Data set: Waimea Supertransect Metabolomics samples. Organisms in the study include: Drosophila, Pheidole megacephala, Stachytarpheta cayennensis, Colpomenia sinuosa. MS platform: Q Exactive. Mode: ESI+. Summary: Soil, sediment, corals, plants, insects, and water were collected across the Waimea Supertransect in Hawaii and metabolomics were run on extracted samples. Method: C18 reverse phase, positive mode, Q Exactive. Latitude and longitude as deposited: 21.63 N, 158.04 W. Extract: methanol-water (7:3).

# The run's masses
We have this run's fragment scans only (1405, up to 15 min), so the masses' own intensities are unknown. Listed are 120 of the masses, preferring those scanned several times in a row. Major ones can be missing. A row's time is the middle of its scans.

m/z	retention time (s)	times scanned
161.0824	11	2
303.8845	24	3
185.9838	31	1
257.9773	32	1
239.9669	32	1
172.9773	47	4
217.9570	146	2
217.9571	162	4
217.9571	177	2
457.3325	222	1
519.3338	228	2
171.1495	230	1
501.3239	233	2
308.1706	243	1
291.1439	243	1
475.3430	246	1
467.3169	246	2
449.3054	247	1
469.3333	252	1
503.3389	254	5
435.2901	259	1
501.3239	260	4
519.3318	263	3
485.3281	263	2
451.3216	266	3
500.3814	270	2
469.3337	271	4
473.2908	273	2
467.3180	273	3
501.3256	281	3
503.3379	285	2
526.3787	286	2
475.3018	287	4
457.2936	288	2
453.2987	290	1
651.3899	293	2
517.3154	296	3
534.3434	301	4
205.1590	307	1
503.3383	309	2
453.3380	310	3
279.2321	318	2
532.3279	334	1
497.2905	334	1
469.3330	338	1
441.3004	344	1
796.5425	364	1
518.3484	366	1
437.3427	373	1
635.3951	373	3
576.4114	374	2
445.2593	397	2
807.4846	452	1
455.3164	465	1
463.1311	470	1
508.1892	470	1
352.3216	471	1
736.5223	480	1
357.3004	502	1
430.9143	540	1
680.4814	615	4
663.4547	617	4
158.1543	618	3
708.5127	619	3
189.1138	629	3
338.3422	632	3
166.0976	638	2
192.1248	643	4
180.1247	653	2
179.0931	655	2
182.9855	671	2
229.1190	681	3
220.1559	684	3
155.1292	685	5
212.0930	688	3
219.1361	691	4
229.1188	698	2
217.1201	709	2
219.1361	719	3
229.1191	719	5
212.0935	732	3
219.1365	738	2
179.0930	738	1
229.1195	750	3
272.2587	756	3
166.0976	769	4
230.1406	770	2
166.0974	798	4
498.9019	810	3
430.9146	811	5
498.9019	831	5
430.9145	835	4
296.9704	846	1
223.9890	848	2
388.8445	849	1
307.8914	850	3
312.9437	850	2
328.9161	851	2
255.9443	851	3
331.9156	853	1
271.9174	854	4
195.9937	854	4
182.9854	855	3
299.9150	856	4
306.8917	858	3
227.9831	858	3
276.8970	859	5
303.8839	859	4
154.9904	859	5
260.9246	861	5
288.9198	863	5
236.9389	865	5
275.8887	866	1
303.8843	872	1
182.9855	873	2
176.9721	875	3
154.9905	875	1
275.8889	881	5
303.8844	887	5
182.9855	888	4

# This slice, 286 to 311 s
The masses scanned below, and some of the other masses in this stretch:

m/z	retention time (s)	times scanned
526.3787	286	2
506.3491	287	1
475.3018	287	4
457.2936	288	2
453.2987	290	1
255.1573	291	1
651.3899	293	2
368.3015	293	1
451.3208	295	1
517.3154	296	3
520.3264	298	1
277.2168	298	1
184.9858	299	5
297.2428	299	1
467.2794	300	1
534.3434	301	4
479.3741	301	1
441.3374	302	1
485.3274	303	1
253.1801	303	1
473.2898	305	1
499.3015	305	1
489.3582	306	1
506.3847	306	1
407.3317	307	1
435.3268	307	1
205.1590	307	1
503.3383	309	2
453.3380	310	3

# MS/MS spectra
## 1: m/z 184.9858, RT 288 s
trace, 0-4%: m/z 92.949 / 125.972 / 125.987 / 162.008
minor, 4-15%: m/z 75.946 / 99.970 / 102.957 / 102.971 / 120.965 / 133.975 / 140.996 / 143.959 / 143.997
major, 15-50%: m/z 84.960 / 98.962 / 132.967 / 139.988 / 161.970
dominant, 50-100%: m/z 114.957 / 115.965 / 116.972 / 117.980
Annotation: Reads as inorganic or metal-containing ion.

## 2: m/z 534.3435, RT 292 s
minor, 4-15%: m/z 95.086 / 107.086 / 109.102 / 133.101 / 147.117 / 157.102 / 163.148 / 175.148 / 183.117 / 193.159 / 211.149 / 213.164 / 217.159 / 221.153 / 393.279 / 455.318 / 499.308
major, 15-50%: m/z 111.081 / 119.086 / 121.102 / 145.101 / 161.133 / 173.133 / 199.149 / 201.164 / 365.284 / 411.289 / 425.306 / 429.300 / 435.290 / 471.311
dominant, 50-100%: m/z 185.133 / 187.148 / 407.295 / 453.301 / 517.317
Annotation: Ion C30H48NO7+, likely [M+NH4]+ of C30H44O7; structure open.
Peak formulas, by exact mass:
- 517.317 C30H45O7+ (NH3 lost)
- 499.308 C30H43O6+ (H2O + NH3 lost)
- 471.311 C29H43O5+ (CH5NO2 lost)
- 455.318 C29H43O4+ (CH5NO3 lost)
- 453.301 C29H41O4+
- 435.290 C29H39O3+
- 429.300 C27H41O4+ (C3H7NO3 lost)
- 425.306 C28H41O3+ (C2H7NO4 lost)
- 407.295 C28H39O2+
- 365.284 C26H37O+ (C4H11NO6 lost)
- 217.159 C15H21O+
- 213.164 C16H21+
- 211.149 C16H19+
- 201.164 C15H21+
- 199.149 C15H19+
- 193.159 C13H21O+
- 187.148 C14H19+
- 185.133 C14H17+
- 183.117 C14H15+
- 175.148 C13H19+
- 173.133 C13H17+
- 163.148 C12H19+
- 161.133 C12H17+
- 157.102 C12H13+
- 147.117 C11H15+
- 145.101 C11H13+
- 133.101 C10H13+
- 121.102 C9H13+
- 119.086 C9H11+
- 111.081 C7H11O+
- 109.102 C8H13+
- 107.086 C8H11+
- 95.086 C7H11+
Ranked candidates for C30H44O7 [M+NH4]+:
- 6% COC(=O)C1(C)CCC2(C(=O)O)CCC3C(=CCC4C3(C)CCC3C(C)(C=O)C(O)C(O)CC34C)C2C1
- 4% CC1(C)CCC2(C(=O)O)CCC3(C)C(=CCC4C5(C)CC(=O)OCC(C)(C(=O)O)C5CCC43C)C2C1O
- 4% CC1(C(=O)O)CCC2(C(=O)O)C(O)CC3(C)C(=CCC4C5(C)CCC(O)C(C)(C=O)C5CCC43C)C2C1
- 86% other

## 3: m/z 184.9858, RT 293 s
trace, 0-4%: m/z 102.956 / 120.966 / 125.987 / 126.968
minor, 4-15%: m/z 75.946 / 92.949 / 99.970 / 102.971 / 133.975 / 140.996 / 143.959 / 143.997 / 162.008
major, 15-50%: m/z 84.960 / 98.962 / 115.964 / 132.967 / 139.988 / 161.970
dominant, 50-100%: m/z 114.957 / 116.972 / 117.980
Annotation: Reads as inorganic or metal-containing ion.

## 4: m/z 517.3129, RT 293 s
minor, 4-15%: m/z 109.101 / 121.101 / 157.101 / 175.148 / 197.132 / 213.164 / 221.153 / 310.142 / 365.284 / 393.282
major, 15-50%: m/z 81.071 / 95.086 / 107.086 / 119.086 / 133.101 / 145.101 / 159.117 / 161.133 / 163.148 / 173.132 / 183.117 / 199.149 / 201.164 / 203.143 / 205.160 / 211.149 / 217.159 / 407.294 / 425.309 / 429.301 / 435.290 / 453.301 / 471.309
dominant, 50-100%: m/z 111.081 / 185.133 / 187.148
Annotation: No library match. No confident formula. Losses from the precursor: CH2O2 to 471.309. Small ions: 163.148 C12H19+, 161.133 C12H17+, 159.117 C12H15+, 145.101 C11H13+, 133.101 C10H13+, 121.101 C9H13+, 119.086 C9H11+, 111.081 C7H11O+, 109.101 C8H13+, 107.086 C8H11+, 95.086 C7H11+, 81.071 C6H9+.

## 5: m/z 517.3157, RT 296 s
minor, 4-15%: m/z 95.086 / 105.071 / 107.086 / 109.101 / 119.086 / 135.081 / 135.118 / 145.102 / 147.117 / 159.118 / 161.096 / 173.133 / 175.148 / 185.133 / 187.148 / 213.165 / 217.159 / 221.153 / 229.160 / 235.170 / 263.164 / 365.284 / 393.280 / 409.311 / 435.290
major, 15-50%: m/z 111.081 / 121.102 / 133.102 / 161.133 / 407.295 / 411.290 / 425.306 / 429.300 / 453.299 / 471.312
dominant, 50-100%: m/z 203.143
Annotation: Ion C30H45O7+, likely [M+H]+ of C30H44O7; structure open.
Peak formulas, by exact mass:
- 471.312 C29H43O5+ (CH2O2 lost)
- 435.290 C29H39O3+
- 429.300 C27H41O4+ (C3H4O3 lost)
- 425.306 C28H41O3+ (C2H4O4 lost)
- 411.290 C27H39O3+ (C3H6O4 lost)
- 409.311 C28H41O2+ (C2H4O5 lost)
- 407.295 C28H39O2+ (C2H6O5 lost)
- 393.280 C27H37O2+ (C3H8O5 lost)
- 365.284 C26H37O+ (C4H8O6 lost)
- 235.170 C15H23O2+
- 229.160 C16H21O+
- 217.159 C15H21O+
- 213.165 C16H21+
- 203.143 C14H19O+
- 187.148 C14H19+
- 185.133 C14H17+
- 175.148 C13H19+
- 173.133 C13H17+
- 161.133 C12H17+
- 161.096 C11H13O+
- 159.118 C12H15+
- 147.117 C11H15+
- 145.102 C11H13+
- 135.118 C10H15+
- 135.081 C9H11O+
- 133.102 C10H13+
- 121.102 C9H13+
- 119.086 C9H11+
- 111.081 C7H11O+
- 109.101 C8H13+
- 107.086 C8H11+
- 105.071 C8H9+
- 95.086 C7H11+
Ranked candidates for C30H44O7 [M+H]+:
- 11% CC1(C(=O)O)CCC2(C)CCC3(C)C(=CC(=O)C4C(C)(CC(=O)O)C(C(C)(C)C(=O)O)CCC43C)C2C1
- 89% other

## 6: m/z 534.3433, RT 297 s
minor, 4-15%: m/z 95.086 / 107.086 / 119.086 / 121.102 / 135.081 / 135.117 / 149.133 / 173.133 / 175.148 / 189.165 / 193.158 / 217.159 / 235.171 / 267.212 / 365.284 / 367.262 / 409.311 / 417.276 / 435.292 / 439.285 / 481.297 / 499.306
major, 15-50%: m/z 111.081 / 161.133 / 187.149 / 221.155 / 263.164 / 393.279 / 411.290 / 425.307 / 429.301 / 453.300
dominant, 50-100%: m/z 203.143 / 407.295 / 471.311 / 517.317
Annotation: Ion C30H48NO7+, likely [M+NH4]+ of C30H44O7; structure open.
Peak formulas, by exact mass:
- 517.317 C30H45O7+ (NH3 lost)
- 499.306 C30H43O6+ (H2O + NH3 lost)
- 481.297 C30H41O5+ (2 H2O + NH3 lost)
- 471.311 C29H43O5+ (CH5NO2 lost)
- 453.300 C29H41O4+
- 439.285 C28H39O4+
- 435.292 C29H39O3+
- 429.301 C27H41O4+ (C3H7NO3 lost)
- 425.307 C28H41O3+ (C2H7NO4 lost)
- 411.290 C27H39O3+ (C3H9NO4 lost)
- 409.311 C28H41O2+ (C2H7NO5 lost)
- 407.295 C28H39O2+
- 393.279 C27H37O2+
- 365.284 C26H37O+ (C4H11NO6 lost)
- 267.212 C20H27+
- 235.171 C15H23O2+
- 221.155 C14H21O2+
- 217.159 C15H21O+
- 203.143 C14H19O+
- 189.165 C14H21+
- 187.149 C14H19+
- 175.148 C13H19+
- 173.133 C13H17+
- 161.133 C12H17+
- 149.133 C11H17+
- 135.117 C10H15+
- 135.081 C9H11O+
- 121.102 C9H13+
- 119.086 C9H11+
- 111.081 C7H11O+
- 107.086 C8H11+
- 95.086 C7H11+
Ranked candidates for C30H44O7 [M+NH4]+:
- 24% CC1(C(=O)O)CCC2(C)CCC3(C)C(=CC(=O)C4C(C)(CC(=O)O)C(C(C)(C)C(=O)O)CCC43C)C2C1
- 5% CC1(C)CCC2(C(=O)O)CCC3(C)C(=CCC4C5(C)CC(=O)OCC(C)(C(=O)O)C5CCC43C)C2C1O
- 71% other

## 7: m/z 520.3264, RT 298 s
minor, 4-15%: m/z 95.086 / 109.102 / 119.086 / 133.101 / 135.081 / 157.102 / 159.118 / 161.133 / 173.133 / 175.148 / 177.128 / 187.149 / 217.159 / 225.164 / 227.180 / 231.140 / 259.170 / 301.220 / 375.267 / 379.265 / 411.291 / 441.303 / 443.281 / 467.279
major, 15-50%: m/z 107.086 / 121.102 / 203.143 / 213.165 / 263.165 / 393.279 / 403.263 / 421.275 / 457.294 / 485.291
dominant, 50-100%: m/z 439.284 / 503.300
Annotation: Tentative composition C29H46NO7+.
Peak formulas, by exact mass:
- 503.300 C29H43O7+ (NH3 lost)
- 485.291 C29H41O6+ (H2O + NH3 lost)
- 443.281 C27H39O5+ (C2H7NO2 lost)
- 441.303 C28H41O4+ (CH5NO3 lost)
- 421.275 C28H37O3+
- 411.291 C27H39O3+ (C2H7NO4 lost)
- 393.279 C27H37O2+
- 379.265 C26H35O2+
- 263.165 C16H23O3+
- 259.170 C17H23O2+
- 227.180 C17H23+
- 225.164 C17H21+
- 217.159 C15H21O+
- 213.165 C16H21+
- 187.149 C14H19+
- 177.128 C12H17O+
- 175.148 C13H19+
- 173.133 C13H17+
- 161.133 C12H17+
- 159.118 C12H15+
- 157.102 C12H13+
- 135.081 C9H11O+
- 133.101 C10H13+
- 121.102 C9H13+
- 119.086 C9H11+
- 109.102 C8H13+
- 107.086 C8H11+
- 95.086 C7H11+

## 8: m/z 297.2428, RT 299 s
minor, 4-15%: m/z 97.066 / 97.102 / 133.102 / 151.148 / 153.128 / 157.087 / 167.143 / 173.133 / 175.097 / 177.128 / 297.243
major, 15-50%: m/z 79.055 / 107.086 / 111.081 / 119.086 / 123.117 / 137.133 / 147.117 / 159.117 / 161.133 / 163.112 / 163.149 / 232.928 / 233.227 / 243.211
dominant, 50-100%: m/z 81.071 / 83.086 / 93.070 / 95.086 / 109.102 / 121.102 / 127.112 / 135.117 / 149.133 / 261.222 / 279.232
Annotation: Composition C18H33O3+; not identified further.
Peak formulas, by exact mass:
- 297.243 C18H33O3+ (precursor)
- 279.232 C18H31O2+ (H2O lost)
- 261.222 C18H29O+ (2 H2O lost)
- 243.211 C18H27+ (3 H2O lost)
- 233.227 C17H29+ (CH2O2 + H2O lost)
- 167.143 C11H19O+ (C7H14O2 lost)
- 163.149 C12H19+ (C6H14O3 lost)
- 163.112 C11H15O+
- 161.133 C12H17+
- 159.117 C12H15+
- 157.087 C8H13O3+ (C10H20 lost)
- 153.128 C10H17O+ (C8H16O2 lost)
- 151.148 C11H19+ (C7H14O3 lost)
- 149.133 C11H17+ (C7H16O3 lost)
- 147.117 C11H15+
- 137.133 C10H17+ (C8H16O3 lost)
- 135.117 C10H15+ (C8H18O3 lost)
- 133.102 C10H13+
- 127.112 C8H15O+ (C10H18O2 lost)
- 123.117 C9H15+ (C9H18O3 lost)
- 121.102 C9H13+ (C9H20O3 lost)
- 119.086 C9H11+
- 111.081 C7H11O+ (C11H22O2 lost)
- 109.102 C8H13+ (C10H20O3 lost)
- 107.086 C8H11+ (C10H22O3 lost)
- 97.102 C7H13+
- 97.066 C6H9O+
- 95.086 C7H11+
- 93.070 C7H9+
- 83.086 C6H11+
- 81.071 C6H9+
- 79.055 C6H7+

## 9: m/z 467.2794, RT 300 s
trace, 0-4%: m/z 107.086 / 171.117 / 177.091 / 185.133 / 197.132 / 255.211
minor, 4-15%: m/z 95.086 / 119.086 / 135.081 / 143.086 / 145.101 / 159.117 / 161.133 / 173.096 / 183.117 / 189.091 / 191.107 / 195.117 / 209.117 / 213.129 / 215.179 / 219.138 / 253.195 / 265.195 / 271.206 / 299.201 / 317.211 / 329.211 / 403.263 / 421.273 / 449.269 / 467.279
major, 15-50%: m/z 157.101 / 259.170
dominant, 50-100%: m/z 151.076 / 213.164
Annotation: Composition C29H39O5+; not identified further.
Peak formulas, by exact mass:
- 467.279 C29H39O5+ (precursor)
- 449.269 C29H37O4+ (H2O lost)
- 329.211 C21H29O3+ (C8H10O2 lost)
- 299.201 C20H27O2+ (C9H12O3 lost)
- 271.206 C19H27O+ (C10H12O4 lost)
- 259.170 C17H23O2+
- 253.195 C19H25+
- 219.138 C14H19O2+
- 215.179 C16H23+
- 213.164 C16H21+
- 213.129 C15H17O+
- 195.117 C15H15+
- 191.107 C12H15O2+
- 189.091 C12H13O2+
- 183.117 C14H15+
- 173.096 C12H13O+
- 161.133 C12H17+
- 159.117 C12H15+
- 157.101 C12H13+
- 151.076 C9H11O2+
- 145.101 C11H13+
- 143.086 C11H11+
- 135.081 C9H11O+
- 119.086 C9H11+
- 95.086 C7H11+

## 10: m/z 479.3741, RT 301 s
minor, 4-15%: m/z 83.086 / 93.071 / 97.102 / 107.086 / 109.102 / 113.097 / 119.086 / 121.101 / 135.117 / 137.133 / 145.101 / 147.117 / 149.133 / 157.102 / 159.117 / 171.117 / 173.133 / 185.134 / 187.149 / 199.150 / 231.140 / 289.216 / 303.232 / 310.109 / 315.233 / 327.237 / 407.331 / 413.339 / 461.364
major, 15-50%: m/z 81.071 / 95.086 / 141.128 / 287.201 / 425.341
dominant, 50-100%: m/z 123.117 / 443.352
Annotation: Composition C29H51O5+; not identified further. Likely class: Steroids and steroid derivatives.
Peak formulas, by exact mass:
- 461.364 C29H49O4+ (H2O lost)
- 443.352 C29H47O3+ (2 H2O lost)
- 407.331 C29H43O+
- 303.232 C20H31O2+ (C9H20O3 lost)
- 231.140 C15H19O2+
- 187.149 C14H19+
- 185.134 C14H17+
- 173.133 C13H17+
- 171.117 C13H15+
- 159.117 C12H15+
- 157.102 C12H13+
- 149.133 C11H17+
- 147.117 C11H15+
- 145.101 C11H13+
- 141.128 C9H17O+
- 137.133 C10H17+
- 135.117 C10H15+
- 123.117 C9H15+
- 121.101 C9H13+
- 119.086 C9H11+
- 113.097 C7H13O+
- 109.102 C8H13+
- 107.086 C8H11+
- 97.102 C7H13+
- 95.086 C7H11+
- 93.071 C7H9+
- 83.086 C6H11+
- 81.071 C6H9+

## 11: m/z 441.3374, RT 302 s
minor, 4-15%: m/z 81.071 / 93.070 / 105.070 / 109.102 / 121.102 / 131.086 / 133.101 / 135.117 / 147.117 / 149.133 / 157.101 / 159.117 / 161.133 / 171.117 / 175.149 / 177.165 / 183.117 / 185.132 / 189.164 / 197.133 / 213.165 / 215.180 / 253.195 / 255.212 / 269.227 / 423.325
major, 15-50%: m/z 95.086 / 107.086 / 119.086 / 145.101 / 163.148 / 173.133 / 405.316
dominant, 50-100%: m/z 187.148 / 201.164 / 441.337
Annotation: Composition C29H45O3+; not identified further.
Peak formulas, by exact mass:
- 441.337 C29H45O3+ (precursor)
- 405.316 C29H41O+ (2 H2O lost)
- 269.227 C20H29+ (C9H16O3 lost)
- 255.212 C19H27+ (C10H18O3 lost)
- 253.195 C19H25+ (C10H20O3 lost)
- 215.180 C16H23+
- 213.165 C16H21+
- 201.164 C15H21+
- 197.133 C15H17+
- 189.164 C14H21+
- 187.148 C14H19+
- 183.117 C14H15+
- 177.165 C13H21+
- 175.149 C13H19+
- 173.133 C13H17+
- 171.117 C13H15+
- 163.148 C12H19+
- 161.133 C12H17+
- 159.117 C12H15+
- 157.101 C12H13+
- 149.133 C11H17+
- 147.117 C11H15+
- 145.101 C11H13+
- 135.117 C10H15+
- 133.101 C10H13+
- 131.086 C10H11+
- 121.102 C9H13+
- 119.086 C9H11+
- 109.102 C8H13+
- 107.086 C8H11+
- 105.070 C8H9+
- 95.086 C7H11+
- 93.070 C7H9+
- 81.071 C6H9+

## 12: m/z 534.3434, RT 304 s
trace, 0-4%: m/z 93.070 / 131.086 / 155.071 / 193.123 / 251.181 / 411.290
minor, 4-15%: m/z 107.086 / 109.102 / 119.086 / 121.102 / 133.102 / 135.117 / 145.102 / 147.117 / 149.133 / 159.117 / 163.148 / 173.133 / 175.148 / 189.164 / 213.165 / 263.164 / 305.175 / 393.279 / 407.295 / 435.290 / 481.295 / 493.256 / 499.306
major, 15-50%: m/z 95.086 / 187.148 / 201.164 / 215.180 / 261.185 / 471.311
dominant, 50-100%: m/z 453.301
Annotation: Composition C30H48NO7+; not identified further.
Peak formulas, by exact mass:
- 499.306 C30H43O6+ (H2O + NH3 lost)
- 481.295 C30H41O5+ (2 H2O + NH3 lost)
- 471.311 C29H43O5+ (CH5NO2 lost)
- 453.301 C29H41O4+
- 435.290 C29H39O3+
- 407.295 C28H39O2+
- 393.279 C27H37O2+
- 305.175 C18H25O4+
- 263.164 C16H23O3+
- 261.185 C17H25O2+
- 215.180 C16H23+
- 213.165 C16H21+
- 201.164 C15H21+
- 189.164 C14H21+
- 187.148 C14H19+
- 175.148 C13H19+
- 173.133 C13H17+
- 163.148 C12H19+
- 159.117 C12H15+
- 149.133 C11H17+
- 147.117 C11H15+
- 145.102 C11H13+
- 135.117 C10H15+
- 133.102 C10H13+
- 121.102 C9H13+
- 119.086 C9H11+
- 109.102 C8H13+
- 107.086 C8H11+
- 95.086 C7H11+

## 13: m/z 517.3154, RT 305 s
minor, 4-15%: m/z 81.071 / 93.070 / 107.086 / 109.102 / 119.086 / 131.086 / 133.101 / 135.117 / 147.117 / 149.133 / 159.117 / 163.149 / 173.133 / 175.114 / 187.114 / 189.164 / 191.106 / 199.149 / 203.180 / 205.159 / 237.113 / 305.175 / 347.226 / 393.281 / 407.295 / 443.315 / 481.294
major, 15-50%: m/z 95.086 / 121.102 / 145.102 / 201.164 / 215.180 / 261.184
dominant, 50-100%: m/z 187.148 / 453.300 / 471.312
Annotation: Tentative composition C30H45O7+.
Peak formulas, by exact mass:
- 471.312 C29H43O5+ (CH2O2 lost)
- 453.300 C29H41O4+ (CH2O2 + H2O lost)
- 407.295 C28H39O2+ (C2H6O5 lost)
- 393.281 C27H37O2+ (C3H8O5 lost)
- 305.175 C18H25O4+
- 237.113 C13H17O4+
- 215.180 C16H23+
- 205.159 C14H21O+
- 203.180 C15H23+
- 201.164 C15H21+
- 199.149 C15H19+
- 189.164 C14H21+
- 187.148 C14H19+
- 173.133 C13H17+
- 163.149 C12H19+
- 159.117 C12H15+
- 149.133 C11H17+
- 147.117 C11H15+
- 145.102 C11H13+
- 135.117 C10H15+
- 133.101 C10H13+
- 131.086 C10H11+
- 121.102 C9H13+
- 119.086 C9H11+
- 109.102 C8H13+
- 107.086 C8H11+
- 95.086 C7H11+
- 93.070 C7H9+
- 81.071 C6H9+

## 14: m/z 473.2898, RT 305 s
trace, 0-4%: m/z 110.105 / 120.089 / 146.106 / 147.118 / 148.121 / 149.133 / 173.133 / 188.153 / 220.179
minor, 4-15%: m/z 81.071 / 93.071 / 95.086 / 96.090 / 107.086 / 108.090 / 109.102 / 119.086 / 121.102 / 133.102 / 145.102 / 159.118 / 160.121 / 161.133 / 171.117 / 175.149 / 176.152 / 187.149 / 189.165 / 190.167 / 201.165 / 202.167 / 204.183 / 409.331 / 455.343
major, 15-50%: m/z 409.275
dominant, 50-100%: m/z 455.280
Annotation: Tentative composition C28H41O6+. This spectrum alone may not be enough to confirm it.
Peak formulas, by exact mass:
- 455.280 C28H39O5+ (H2O lost)
- 409.275 C27H37O3+ (CH2O2 + H2O lost)
- 201.165 C15H21+
- 189.165 C14H21+
- 187.149 C14H19+
- 175.149 C13H19+
- 171.117 C13H15+
- 161.133 C12H17+
- 159.118 C12H15+
- 145.102 C11H13+
- 133.102 C10H13+
- 121.102 C9H13+
- 119.086 C9H11+
- 109.102 C8H13+
- 107.086 C8H11+
- 95.086 C7H11+
- 93.071 C7H9+
- 81.071 C6H9+

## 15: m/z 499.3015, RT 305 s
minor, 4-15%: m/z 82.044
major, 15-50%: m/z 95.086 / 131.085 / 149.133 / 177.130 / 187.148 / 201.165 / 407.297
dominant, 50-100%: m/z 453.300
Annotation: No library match. No confident formula. Small ions: 149.133 C11H17+, 131.085 C10H11+, 95.086 C7H11+.

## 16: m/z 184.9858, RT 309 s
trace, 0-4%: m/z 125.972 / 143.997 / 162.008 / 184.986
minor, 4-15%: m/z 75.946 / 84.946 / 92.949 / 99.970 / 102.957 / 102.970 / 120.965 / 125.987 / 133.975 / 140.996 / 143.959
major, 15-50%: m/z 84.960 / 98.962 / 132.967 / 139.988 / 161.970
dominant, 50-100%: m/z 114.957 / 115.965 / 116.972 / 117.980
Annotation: Reads as inorganic or metal-containing ion.

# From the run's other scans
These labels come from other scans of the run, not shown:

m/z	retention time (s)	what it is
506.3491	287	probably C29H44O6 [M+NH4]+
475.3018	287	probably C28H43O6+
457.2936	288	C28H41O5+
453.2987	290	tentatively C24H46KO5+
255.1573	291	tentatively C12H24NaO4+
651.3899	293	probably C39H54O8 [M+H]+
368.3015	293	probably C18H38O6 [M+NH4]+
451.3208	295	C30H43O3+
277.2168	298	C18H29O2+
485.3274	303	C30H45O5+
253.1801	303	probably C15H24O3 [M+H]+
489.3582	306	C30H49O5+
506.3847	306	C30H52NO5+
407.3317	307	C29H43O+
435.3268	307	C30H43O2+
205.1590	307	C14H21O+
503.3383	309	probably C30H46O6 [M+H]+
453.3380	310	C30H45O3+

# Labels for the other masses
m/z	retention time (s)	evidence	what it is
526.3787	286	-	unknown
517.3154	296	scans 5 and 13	probably C30H44O7 [M+H]+
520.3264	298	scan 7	tentatively C29H46NO7+
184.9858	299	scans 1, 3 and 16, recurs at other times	probably an inorganic or metal-containing ion (perhaps background, or a peak's tail)
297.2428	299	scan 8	C18H33O3+
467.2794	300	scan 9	C29H39O5+
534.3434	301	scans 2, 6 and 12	probably C30H44O7 [M+NH4]+
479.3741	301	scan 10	C29H51O5+
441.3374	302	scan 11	C29H45O3+
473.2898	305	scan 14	tentatively C28H41O6+
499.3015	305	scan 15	unknown